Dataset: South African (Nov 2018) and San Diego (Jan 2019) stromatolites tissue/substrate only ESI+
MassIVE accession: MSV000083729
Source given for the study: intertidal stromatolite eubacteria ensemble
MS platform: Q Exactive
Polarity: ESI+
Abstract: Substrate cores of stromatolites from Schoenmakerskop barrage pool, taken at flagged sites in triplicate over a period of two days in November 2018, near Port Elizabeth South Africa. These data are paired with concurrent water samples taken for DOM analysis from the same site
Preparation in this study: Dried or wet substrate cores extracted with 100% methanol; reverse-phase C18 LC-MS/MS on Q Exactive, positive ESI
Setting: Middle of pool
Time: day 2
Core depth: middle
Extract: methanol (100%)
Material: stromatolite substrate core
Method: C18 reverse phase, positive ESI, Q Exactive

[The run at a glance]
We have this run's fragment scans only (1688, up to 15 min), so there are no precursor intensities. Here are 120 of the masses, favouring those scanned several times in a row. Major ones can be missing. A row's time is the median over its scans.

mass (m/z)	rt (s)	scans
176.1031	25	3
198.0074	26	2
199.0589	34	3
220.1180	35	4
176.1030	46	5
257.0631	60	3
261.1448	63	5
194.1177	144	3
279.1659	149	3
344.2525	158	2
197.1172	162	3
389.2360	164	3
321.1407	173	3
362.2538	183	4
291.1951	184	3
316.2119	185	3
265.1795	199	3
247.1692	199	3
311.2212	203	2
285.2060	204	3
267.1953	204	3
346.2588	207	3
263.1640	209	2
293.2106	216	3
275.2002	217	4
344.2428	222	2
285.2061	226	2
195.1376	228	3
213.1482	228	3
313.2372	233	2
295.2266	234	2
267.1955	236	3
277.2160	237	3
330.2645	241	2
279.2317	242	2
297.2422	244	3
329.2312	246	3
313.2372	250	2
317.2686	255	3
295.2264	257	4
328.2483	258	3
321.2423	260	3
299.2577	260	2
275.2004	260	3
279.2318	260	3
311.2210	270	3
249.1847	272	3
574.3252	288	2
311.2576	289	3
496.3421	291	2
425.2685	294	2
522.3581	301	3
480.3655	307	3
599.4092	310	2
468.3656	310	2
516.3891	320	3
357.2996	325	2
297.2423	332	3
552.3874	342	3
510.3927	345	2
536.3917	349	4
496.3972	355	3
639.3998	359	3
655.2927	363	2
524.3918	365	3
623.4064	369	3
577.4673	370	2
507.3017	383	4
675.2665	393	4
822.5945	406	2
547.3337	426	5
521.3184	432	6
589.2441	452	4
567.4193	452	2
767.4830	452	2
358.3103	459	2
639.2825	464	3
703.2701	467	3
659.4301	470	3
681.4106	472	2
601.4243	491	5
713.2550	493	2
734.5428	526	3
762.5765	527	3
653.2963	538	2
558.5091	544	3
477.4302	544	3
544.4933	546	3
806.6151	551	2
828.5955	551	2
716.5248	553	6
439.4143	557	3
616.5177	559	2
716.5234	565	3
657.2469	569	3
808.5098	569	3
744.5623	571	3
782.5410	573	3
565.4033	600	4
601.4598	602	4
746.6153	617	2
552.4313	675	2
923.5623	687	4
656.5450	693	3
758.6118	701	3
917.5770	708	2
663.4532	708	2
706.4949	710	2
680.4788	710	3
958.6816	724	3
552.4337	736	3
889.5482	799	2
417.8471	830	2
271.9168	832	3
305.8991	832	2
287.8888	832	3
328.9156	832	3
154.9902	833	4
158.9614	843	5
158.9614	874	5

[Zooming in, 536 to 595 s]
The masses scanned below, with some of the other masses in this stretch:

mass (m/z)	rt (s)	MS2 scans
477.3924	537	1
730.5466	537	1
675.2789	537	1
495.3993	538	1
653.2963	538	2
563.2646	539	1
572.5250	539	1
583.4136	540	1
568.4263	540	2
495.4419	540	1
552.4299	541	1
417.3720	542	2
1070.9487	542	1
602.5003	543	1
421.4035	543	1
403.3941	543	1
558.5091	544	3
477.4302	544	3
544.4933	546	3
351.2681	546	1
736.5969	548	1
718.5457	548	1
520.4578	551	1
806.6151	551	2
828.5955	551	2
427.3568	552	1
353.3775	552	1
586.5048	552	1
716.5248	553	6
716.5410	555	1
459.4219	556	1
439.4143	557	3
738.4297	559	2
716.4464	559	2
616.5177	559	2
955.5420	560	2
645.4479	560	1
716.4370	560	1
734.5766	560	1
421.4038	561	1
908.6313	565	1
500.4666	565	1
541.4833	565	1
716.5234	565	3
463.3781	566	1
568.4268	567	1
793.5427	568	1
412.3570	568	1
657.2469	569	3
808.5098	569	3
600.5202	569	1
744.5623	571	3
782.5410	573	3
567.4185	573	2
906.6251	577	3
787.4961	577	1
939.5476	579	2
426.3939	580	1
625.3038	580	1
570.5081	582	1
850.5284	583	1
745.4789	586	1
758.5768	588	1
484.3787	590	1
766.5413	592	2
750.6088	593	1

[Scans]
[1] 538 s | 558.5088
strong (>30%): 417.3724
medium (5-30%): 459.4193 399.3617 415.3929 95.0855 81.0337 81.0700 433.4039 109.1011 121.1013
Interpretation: Best ion formula, uncertain: C33H68NO5+. This scan alone may not settle the call. Some main peaks are unassigned, so the spectrum may be mixed.

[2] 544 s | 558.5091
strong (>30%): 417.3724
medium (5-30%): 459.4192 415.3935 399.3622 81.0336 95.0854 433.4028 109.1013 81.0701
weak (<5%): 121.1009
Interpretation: Best ion formula, uncertain: C33H68NO5+. This scan alone may not settle the call. Some main peaks are unassigned, so the spectrum may be mixed.

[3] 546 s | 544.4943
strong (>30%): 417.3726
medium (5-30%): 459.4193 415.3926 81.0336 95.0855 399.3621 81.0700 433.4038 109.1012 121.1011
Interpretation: Ion C32H66NO5+, likely [M+NH4]+ of C32H62O5; structure open. Some main peaks are unassigned, so the spectrum may be mixed.

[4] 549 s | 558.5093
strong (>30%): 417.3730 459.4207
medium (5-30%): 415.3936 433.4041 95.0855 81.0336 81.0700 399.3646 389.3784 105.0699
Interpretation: The ion is C33H68NO5+. This scan alone may not settle the call. Some main peaks are unassigned, so the spectrum may be mixed.

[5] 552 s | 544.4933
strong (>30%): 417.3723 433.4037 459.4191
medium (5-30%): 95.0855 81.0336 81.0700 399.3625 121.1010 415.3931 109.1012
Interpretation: Ion C32H66NO5+, likely [M+NH4]+ of C32H62O5; structure open. Estimated probability 0.81.
Peak formulas, by exact mass:
- 81.0336: C5H5O+
- 81.0700: C6H9+
- 95.0855: C7H11+
- 109.1012: C8H13+
- 415.3931: C29H51O+
- 433.4037: C29H53O2+
- 459.4191: C31H55O2+

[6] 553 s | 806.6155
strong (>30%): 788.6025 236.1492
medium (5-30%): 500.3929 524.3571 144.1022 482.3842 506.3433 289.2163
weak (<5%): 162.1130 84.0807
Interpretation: Precursor loses H2O to 788.6025. Low-mass fragments fit 144.1022 C7H14NO2+.

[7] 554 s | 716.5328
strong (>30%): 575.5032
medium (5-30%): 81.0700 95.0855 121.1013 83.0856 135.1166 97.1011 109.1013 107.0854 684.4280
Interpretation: Low-mass fragments fit 135.1166 C10H15+, 109.1013 C8H13+, 107.0854 C8H11+, 97.1011 C7H13+, 95.0855 C7H11+, 83.0856 C6H11+, 81.0700 C6H9+. Ranked ion formulas (unconfirmed): C39H74NO10+ 0.23.

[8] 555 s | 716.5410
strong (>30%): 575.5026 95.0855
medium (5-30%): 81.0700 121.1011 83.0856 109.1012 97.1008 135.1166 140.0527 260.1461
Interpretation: Low-mass fragments fit 135.1166 C10H15+, 109.1012 C8H13+, 97.1008 C7H13+, 95.0855 C7H11+, 83.0856 C6H11+, 81.0700 C6H9+.

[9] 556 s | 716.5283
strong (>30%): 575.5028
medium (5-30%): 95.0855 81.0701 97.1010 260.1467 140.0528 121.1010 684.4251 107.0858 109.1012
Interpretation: Low-mass fragments fit 109.1012 C8H13+, 107.0858 C8H11+, 97.1010 C7H13+, 95.0855 C7H11+, 81.0701 C6H9+.

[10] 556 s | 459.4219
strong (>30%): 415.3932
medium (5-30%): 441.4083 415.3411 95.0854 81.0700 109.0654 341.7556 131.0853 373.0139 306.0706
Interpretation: Best ion formula, uncertain: C31H55O2+. Estimated probability 0.84.
Peak formulas, by exact mass:
- 81.0700: C6H9+
- 95.0854: C7H11+
- 109.0654: C7H9O+
- 131.0853: C10H11+
- 415.3932: C29H51O+ (loss of C2H4O)
- 441.4083: C31H53O+ (loss of H2O)
Possible structures for C31H54O2 [M+H]+ (probability):
- CC(C)CCCC(C)C1CCC2(C(C)O)C3=CCC4C(C)(C)C(O)CCC4(C)C3CCC12C: 0.04
- CCC(CCC(C)C1CCC2C3CCC4CC(OC(C)=O)CCC4(C)C3CCC12C)C(C)C: 0.03
- something else: 0.93

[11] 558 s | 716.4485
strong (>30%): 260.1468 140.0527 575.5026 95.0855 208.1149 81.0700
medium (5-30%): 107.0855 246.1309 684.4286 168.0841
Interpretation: Low-mass fragments fit 107.0855 C8H11+, 95.0855 C7H11+, 81.0700 C6H9+.

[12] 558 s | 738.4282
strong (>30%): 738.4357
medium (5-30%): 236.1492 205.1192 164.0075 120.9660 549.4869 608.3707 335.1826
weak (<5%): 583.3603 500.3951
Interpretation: No annotation.

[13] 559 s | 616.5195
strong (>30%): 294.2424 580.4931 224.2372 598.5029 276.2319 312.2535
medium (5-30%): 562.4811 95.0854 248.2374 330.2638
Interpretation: Low-mass fragments fit 95.0854 C7H11+.

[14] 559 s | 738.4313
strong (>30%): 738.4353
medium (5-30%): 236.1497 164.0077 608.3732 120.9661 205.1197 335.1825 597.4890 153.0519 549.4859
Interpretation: Unassigned.

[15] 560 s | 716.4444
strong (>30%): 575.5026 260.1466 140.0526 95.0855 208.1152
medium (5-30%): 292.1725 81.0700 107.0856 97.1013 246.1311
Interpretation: Low-mass fragments fit 107.0856 C8H11+, 97.1013 C7H13+, 95.0855 C7H11+, 81.0700 C6H9+.

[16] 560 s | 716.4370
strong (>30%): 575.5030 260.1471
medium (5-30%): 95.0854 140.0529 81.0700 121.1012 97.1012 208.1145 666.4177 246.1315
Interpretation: Low-mass fragments fit 97.1012 C7H13+, 95.0854 C7H11+, 81.0700 C6H9+.

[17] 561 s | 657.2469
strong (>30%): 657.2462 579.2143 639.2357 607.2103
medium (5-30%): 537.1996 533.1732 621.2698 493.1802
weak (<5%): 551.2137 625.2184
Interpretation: Precursor loses H2O to 639.2357, HCl to 621.2698.

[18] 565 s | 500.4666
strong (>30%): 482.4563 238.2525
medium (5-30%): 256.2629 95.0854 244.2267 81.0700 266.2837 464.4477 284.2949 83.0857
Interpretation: Tentatively the lipid Cer 30:0;O3 (C30H61NO4, [M+H]+). Estimated probability 0.55.
Peak formulas, by exact mass:
- 81.0700: C6H9+
- 83.0857: C6H11+
- 95.0854: C7H11+
- 238.2525: C16H32N+
- 244.2267: C14H30NO2+
- 256.2629: C16H34NO+
- 266.2837: C18H36N+
- 284.2949: C18H38NO+
- 464.4477: C30H58NO2+ (loss of 2 H2O)
- 482.4563: C30H60NO3+ (loss of H2O)

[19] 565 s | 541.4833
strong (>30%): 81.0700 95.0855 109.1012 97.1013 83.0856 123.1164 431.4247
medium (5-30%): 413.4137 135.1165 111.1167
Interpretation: Level 4: C33H64O5 | [M+H]+.
Peak formulas, by exact mass:
- 81.0700: C6H9+
- 83.0856: C6H11+
- 95.0855: C7H11+
- 97.1013: C7H13+
- 109.1012: C8H13+
- 111.1167: C8H15+
- 123.1164: C9H15+
- 135.1165: C10H15+
- 413.4137: C30H53+
- 431.4247: C30H55O+

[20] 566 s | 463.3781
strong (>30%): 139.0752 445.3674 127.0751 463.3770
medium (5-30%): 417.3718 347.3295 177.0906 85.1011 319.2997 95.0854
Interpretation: The ion is C29H51O4+. Estimated probability 0.99.
Peak formulas, by exact mass:
- 85.1011: C6H13+
- 95.0854: C7H11+
- 127.0751: C7H11O2+
- 139.0752: C8H11O2+
- 177.0906: C11H13O2+
- 319.2997: C22H39O+
- 347.3295: C24H43O+
- 417.3718: C28H49O2+ (loss of CH2O2)
- 445.3674: C29H49O3+ (loss of H2O)
- 463.3770: C29H51O4+ (precursor)

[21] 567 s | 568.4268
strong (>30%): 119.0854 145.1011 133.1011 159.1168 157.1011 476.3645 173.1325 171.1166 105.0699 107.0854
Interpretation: Low-mass fragments fit 173.1325 C13H17+, 171.1166 C13H15+, 159.1168 C12H15+, 157.1011 C12H13+, 145.1011 C11H13+, 133.1011 C10H13+, 119.0854 C9H11+, 107.0854 C8H11+, 105.0699 C8H9+. Ranked ion formulas (unconfirmed): C36H59NO2P+ 0.13.

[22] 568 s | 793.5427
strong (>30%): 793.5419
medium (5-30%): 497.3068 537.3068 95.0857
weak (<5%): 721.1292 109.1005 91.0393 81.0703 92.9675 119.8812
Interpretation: Best ion formula, uncertain: C43H78NaO11+. Estimated probability 0.58.
Peak formulas, by exact mass:
- 81.0703: C6H9+
- 91.0393: C3H7O3+
- 95.0857: C7H11+
- 109.1005: C8H13+
- 497.3068: C25H46NaO8+
- 793.5419: C43H78NaO11+ (precursor)

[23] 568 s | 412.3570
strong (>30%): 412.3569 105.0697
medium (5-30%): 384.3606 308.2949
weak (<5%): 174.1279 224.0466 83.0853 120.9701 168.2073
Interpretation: The ion is C28H46NO+. Estimated probability 1.00.
Peak formulas, by exact mass:
- 83.0853: C6H11+
- 105.0697: C8H9+
- 174.1279: C12H16N+
- 308.2949: C20H38NO+
- 384.3606: C27H46N+ (loss of CO)
- 412.3569: C28H46NO+ (precursor)

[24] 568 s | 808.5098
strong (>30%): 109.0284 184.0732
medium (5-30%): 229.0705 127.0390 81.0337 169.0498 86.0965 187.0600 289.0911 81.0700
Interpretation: Best ion formula, uncertain: C44H75NO10P+. Estimated probability 0.66.
Peak formulas, by exact mass:
- 81.0337: C5H5O+
- 81.0700: C6H9+
- 86.0965: C5H12N+
- 109.0284: C6H5O2+
- 127.0390: C6H7O3+
- 169.0498: C8H9O4+
- 184.0732: C5H15NO4P+
- 187.0600: C8H11O5+
- 229.0705: C10H13O6+

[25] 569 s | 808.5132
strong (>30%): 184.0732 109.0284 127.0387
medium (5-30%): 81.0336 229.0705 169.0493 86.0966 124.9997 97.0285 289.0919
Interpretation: Best ion formula, uncertain: C44H75NO10P+. Estimated probability 0.66.
Peak formulas, by exact mass:
- 81.0336: C5H5O+
- 86.0966: C5H12N+
- 97.0285: C5H5O2+
- 109.0284: C6H5O2+
- 124.9997: C2H6O4P+
- 127.0387: C6H7O3+
- 169.0493: C8H9O4+
- 184.0732: C5H15NO4P+
- 229.0705: C10H13O6+

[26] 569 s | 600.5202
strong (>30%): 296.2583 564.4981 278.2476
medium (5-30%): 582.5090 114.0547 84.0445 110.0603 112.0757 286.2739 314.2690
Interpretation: Tentatively the lipid Cer 35:1;O5 (C35H69NO6, [M+H]+). Estimated probability 0.54.
Peak formulas, by exact mass:
- 84.0445: C4H6NO+
- 110.0603: C6H8NO+
- 112.0757: C6H10NO+
- 114.0547: C5H8NO2+
- 278.2476: C18H32NO+
- 286.2739: C17H36NO2+
- 296.2583: C18H34NO2+
- 314.2690: C18H36NO3+
- 564.4981: C35H66NO4+ (loss of 2 H2O)
- 582.5090: C35H68NO5+ (loss of H2O)

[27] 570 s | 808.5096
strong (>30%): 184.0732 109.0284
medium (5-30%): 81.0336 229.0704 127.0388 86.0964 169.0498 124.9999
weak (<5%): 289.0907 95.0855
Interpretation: Best ion formula, uncertain: C44H75NO10P+. Estimated probability 0.66.
Peak formulas, by exact mass:
- 81.0336: C5H5O+
- 86.0964: C5H12N+
- 95.0855: C7H11+
- 109.0284: C6H5O2+
- 124.9999: C2H6O4P+
- 127.0388: C6H7O3+
- 169.0498: C8H9O4+
- 184.0732: C5H15NO4P+
- 229.0704: C10H13O6+

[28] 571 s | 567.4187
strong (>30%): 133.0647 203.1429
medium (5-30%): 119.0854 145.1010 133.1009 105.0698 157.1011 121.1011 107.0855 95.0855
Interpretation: Ion C40H55O2+, likely [M+H]+ of C40H54O2; structure open. Estimated probability 0.94. Likely class: Prenol lipids.
Peak formulas, by exact mass:
- 95.0855: C7H11+
- 105.0698: C8H9+
- 107.0855: C8H11+
- 119.0854: C9H11+
- 133.0647: C9H9O+
- 133.1009: C10H13+
- 145.1010: C11H13+
- 157.1011: C12H13+
- 203.1429: C14H19O+
Possible structures for C40H54O2 [M+H]+ (probability):
- 3'-Hydroxyechinenone, CC(C=CC=C(C)C=CC1=C(C)CC(O)CC1(C)C)=CC=CC=C(C)C=CC=C(C)C=CC1=C(C)C(=O)CCC1(C)C: 0.17
- 4'-hydroxyechinenone, CC(C=CC=C(C)C=CC1=C(C)C(=O)CCC1(C)C)=CC=CC=C(C)C=CC=C(C)C=CC1=C(C)C(O)CCC1(C)C: 0.10
- CC(C=CC=C(C)C=CC1=C(C)C(=O)CCC1(C)C)=CC=CC=C(C)C=CC=C(C)C=CC1=C(C)CCC(O)C1(C)C: 0.04
- something else: 0.69

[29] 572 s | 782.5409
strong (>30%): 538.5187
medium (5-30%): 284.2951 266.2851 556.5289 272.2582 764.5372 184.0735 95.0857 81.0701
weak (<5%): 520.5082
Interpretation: Low-mass fragments fit 95.0857 C7H11+, 81.0701 C6H9+.

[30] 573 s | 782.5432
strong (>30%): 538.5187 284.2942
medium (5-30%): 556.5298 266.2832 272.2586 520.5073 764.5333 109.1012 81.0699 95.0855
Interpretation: Precursor loses H2O to 764.5333. Low-mass fragments fit 109.1012 C8H13+, 95.0855 C7H11+, 81.0699 C6H9+.

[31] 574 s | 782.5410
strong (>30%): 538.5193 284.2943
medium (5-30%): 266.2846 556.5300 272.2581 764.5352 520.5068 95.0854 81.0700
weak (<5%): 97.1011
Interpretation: Low-mass fragments fit 95.0854 C7H11+, 81.0700 C6H9+.

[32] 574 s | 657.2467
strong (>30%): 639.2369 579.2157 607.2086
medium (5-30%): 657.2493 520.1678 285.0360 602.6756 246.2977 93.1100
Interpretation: Precursor loses H2O to 639.2369. Ranked ion formulas (unconfirmed): C39H38NaO8+ 0.44.

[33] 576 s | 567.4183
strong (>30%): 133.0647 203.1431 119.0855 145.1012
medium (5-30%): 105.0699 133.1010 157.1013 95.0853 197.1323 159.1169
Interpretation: Ion C40H55O2+, likely [M+H]+ of C40H54O2; structure open. Estimated probability 0.94. Likely class: Prenol lipids.
Peak formulas, by exact mass:
- 95.0853: C7H11+
- 105.0699: C8H9+
- 119.0855: C9H11+
- 133.0647: C9H9O+
- 133.1010: C10H13+
- 145.1012: C11H13+
- 157.1013: C12H13+
- 159.1169: C12H15+
- 197.1323: C15H17+
- 203.1431: C14H19O+
Possible structures for C40H54O2 [M+H]+ (probability):
- 3'-Hydroxyechinenone, CC(C=CC=C(C)C=CC1=C(C)CC(O)CC1(C)C)=CC=CC=C(C)C=CC=C(C)C=CC1=C(C)C(=O)CCC1(C)C: 0.17
- 4'-hydroxyechinenone, CC(C=CC=C(C)C=CC1=C(C)C(=O)CCC1(C)C)=CC=CC=C(C)C=CC=C(C)C=CC1=C(C)C(O)CCC1(C)C: 0.10
- CC(C=CC=C(C)C=CC1=C(C)C(=O)CCC1(C)C)=CC=CC=C(C)C=CC=C(C)C=CC1=C(C)CCC(O)C1(C)C: 0.04
- something else: 0.69

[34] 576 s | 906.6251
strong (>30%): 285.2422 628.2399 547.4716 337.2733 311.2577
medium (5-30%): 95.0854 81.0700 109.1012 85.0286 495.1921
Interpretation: Low-mass fragments fit 109.1012 C8H13+, 95.0854 C7H11+, 85.0286 C4H5O2+, 81.0700 C6H9+.

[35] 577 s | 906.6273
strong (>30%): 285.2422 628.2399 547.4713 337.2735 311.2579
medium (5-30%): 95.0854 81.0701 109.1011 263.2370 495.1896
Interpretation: Low-mass fragments fit 109.1011 C8H13+, 95.0854 C7H11+, 81.0701 C6H9+.

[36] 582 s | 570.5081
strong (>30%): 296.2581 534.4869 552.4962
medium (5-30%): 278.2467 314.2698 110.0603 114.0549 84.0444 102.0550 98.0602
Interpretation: Tentatively the lipid Cer 34:1;O4 (C34H67NO5, [M+H]+). Estimated probability 0.82.
Peak formulas, by exact mass:
- 84.0444: C4H6NO+
- 98.0602: C5H8NO+
- 102.0550: C4H8NO2+
- 110.0603: C6H8NO+
- 114.0549: C5H8NO2+
- 278.2467: C18H32NO+
- 296.2581: C18H34NO2+
- 314.2698: C18H36NO3+
- 534.4869: C34H64NO3+ (loss of 2 H2O)
- 552.4962: C34H66NO4+ (loss of H2O)

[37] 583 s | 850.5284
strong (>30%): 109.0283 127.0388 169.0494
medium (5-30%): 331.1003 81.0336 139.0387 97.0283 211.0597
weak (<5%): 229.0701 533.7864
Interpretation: Low-mass fragments fit 139.0387 C7H7O3+, 127.0388 C6H7O3+, 109.0283 C6H5O2+, 97.0283 C5H5O2+, 81.0336 C5H5O+.

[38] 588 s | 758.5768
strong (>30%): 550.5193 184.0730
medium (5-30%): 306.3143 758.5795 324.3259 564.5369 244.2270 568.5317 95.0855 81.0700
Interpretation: Low-mass fragments fit 95.0855 C7H11+, 81.0700 C6H9+.

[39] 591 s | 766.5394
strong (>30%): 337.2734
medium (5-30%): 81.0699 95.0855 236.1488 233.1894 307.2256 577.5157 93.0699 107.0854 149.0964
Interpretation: Tentatively the lipid PE 36:2 (C41H78NO8P, [M+Na]+). This scan alone may not settle the call. Estimated probability 0.56.
Peak formulas, by exact mass:
- 81.0699: C6H9+
- 93.0699: C7H9+
- 95.0855: C7H11+
- 107.0854: C8H11+
- 149.0964: C10H13O+
- 233.1894: C16H25O+
- 236.1488: C10H22NO5+
- 337.2734: C21H37O3+
- 577.5157: C35H70NaO4+

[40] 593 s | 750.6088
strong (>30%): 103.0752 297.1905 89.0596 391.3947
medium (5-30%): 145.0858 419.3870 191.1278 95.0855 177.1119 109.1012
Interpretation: Ion C41H84NO10+, likely [M+NH4]+ of C41H80O10; structure open. Estimated probability 0.81.
Peak formulas, by exact mass:
- 95.0855: C7H11+
- 103.0752: C5H11O2+
- 109.1012: C8H13+
- 145.0858: C7H13O3+
- 191.1278: C9H19O4+
- 297.1905: C13H29O7+
- 391.3947: C27H51O+

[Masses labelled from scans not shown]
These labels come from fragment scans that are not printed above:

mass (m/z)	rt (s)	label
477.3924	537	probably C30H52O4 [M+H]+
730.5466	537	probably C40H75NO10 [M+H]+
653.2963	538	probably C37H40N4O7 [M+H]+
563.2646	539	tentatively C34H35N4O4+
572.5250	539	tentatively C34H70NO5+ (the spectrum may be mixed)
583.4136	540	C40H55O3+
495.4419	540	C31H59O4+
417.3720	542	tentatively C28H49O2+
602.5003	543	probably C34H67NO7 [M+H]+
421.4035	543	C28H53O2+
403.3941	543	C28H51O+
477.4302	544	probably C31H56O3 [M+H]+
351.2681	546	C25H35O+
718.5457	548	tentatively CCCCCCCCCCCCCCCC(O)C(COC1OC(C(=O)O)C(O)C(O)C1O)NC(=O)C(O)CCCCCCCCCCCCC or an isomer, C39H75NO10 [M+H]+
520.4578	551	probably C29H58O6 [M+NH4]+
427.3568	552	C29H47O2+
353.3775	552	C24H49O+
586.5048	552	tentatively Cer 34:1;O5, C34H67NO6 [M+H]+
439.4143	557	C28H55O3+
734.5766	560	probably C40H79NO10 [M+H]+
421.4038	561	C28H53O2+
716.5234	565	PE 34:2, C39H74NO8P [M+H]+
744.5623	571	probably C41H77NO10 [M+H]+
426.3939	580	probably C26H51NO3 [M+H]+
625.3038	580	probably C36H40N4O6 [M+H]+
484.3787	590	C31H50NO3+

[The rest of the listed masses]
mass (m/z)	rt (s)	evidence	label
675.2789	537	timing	probably [M+Na]+ of the molecule that gives 653.2963 (C37H40N4O7)
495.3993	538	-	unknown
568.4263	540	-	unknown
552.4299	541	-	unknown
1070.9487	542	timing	probably [2M+NH4]+ of the molecule that gives 544.4933 (C32H62O5)
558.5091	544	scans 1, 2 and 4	tentatively C33H68NO5+ (the spectrum may be mixed)
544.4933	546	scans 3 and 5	probably C32H62O5 [M+NH4]+ (the spectrum may be mixed)
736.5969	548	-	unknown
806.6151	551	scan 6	unknown
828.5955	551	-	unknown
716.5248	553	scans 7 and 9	unknown
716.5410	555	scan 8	unknown
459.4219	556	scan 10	tentatively C31H55O2+
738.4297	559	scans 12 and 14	unknown
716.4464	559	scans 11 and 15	unknown
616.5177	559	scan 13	unknown
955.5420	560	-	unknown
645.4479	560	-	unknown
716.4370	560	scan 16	unknown
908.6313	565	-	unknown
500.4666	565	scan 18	tentatively Cer 30:0;O3, C30H61NO4 [M+H]+
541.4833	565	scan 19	probably C33H64O5 [M+H]+
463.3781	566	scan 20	C29H51O4+
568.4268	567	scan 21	unknown
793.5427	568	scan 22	tentatively C43H78NaO11+
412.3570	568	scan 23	C28H46NO+
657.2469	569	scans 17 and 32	unknown
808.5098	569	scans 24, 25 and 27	tentatively C44H75NO10P+
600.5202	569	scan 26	tentatively Cer 35:1;O5, C35H69NO6 [M+H]+
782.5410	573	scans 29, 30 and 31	unknown
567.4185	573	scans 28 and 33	probably C40H54O2 [M+H]+
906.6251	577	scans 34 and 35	unknown
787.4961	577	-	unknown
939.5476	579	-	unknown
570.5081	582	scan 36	tentatively Cer 34:1;O4, C34H67NO5 [M+H]+
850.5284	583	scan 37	unknown
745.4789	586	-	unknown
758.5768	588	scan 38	unknown
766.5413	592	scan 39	tentatively PE 36:2, C41H78NO8P [M+Na]+
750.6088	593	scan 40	probably C41H80O10 [M+NH4]+

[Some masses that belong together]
- At 538 s, 2 masses probably come from one molecule, C37H40N4O7: 653.2963 [M+H]+ and 675.2789 [M+Na]+.
- At 546 s, 2 masses probably come from one molecule, C32H62O5: 544.4933 [M+NH4]+ and 1070.9487 [2M+NH4]+.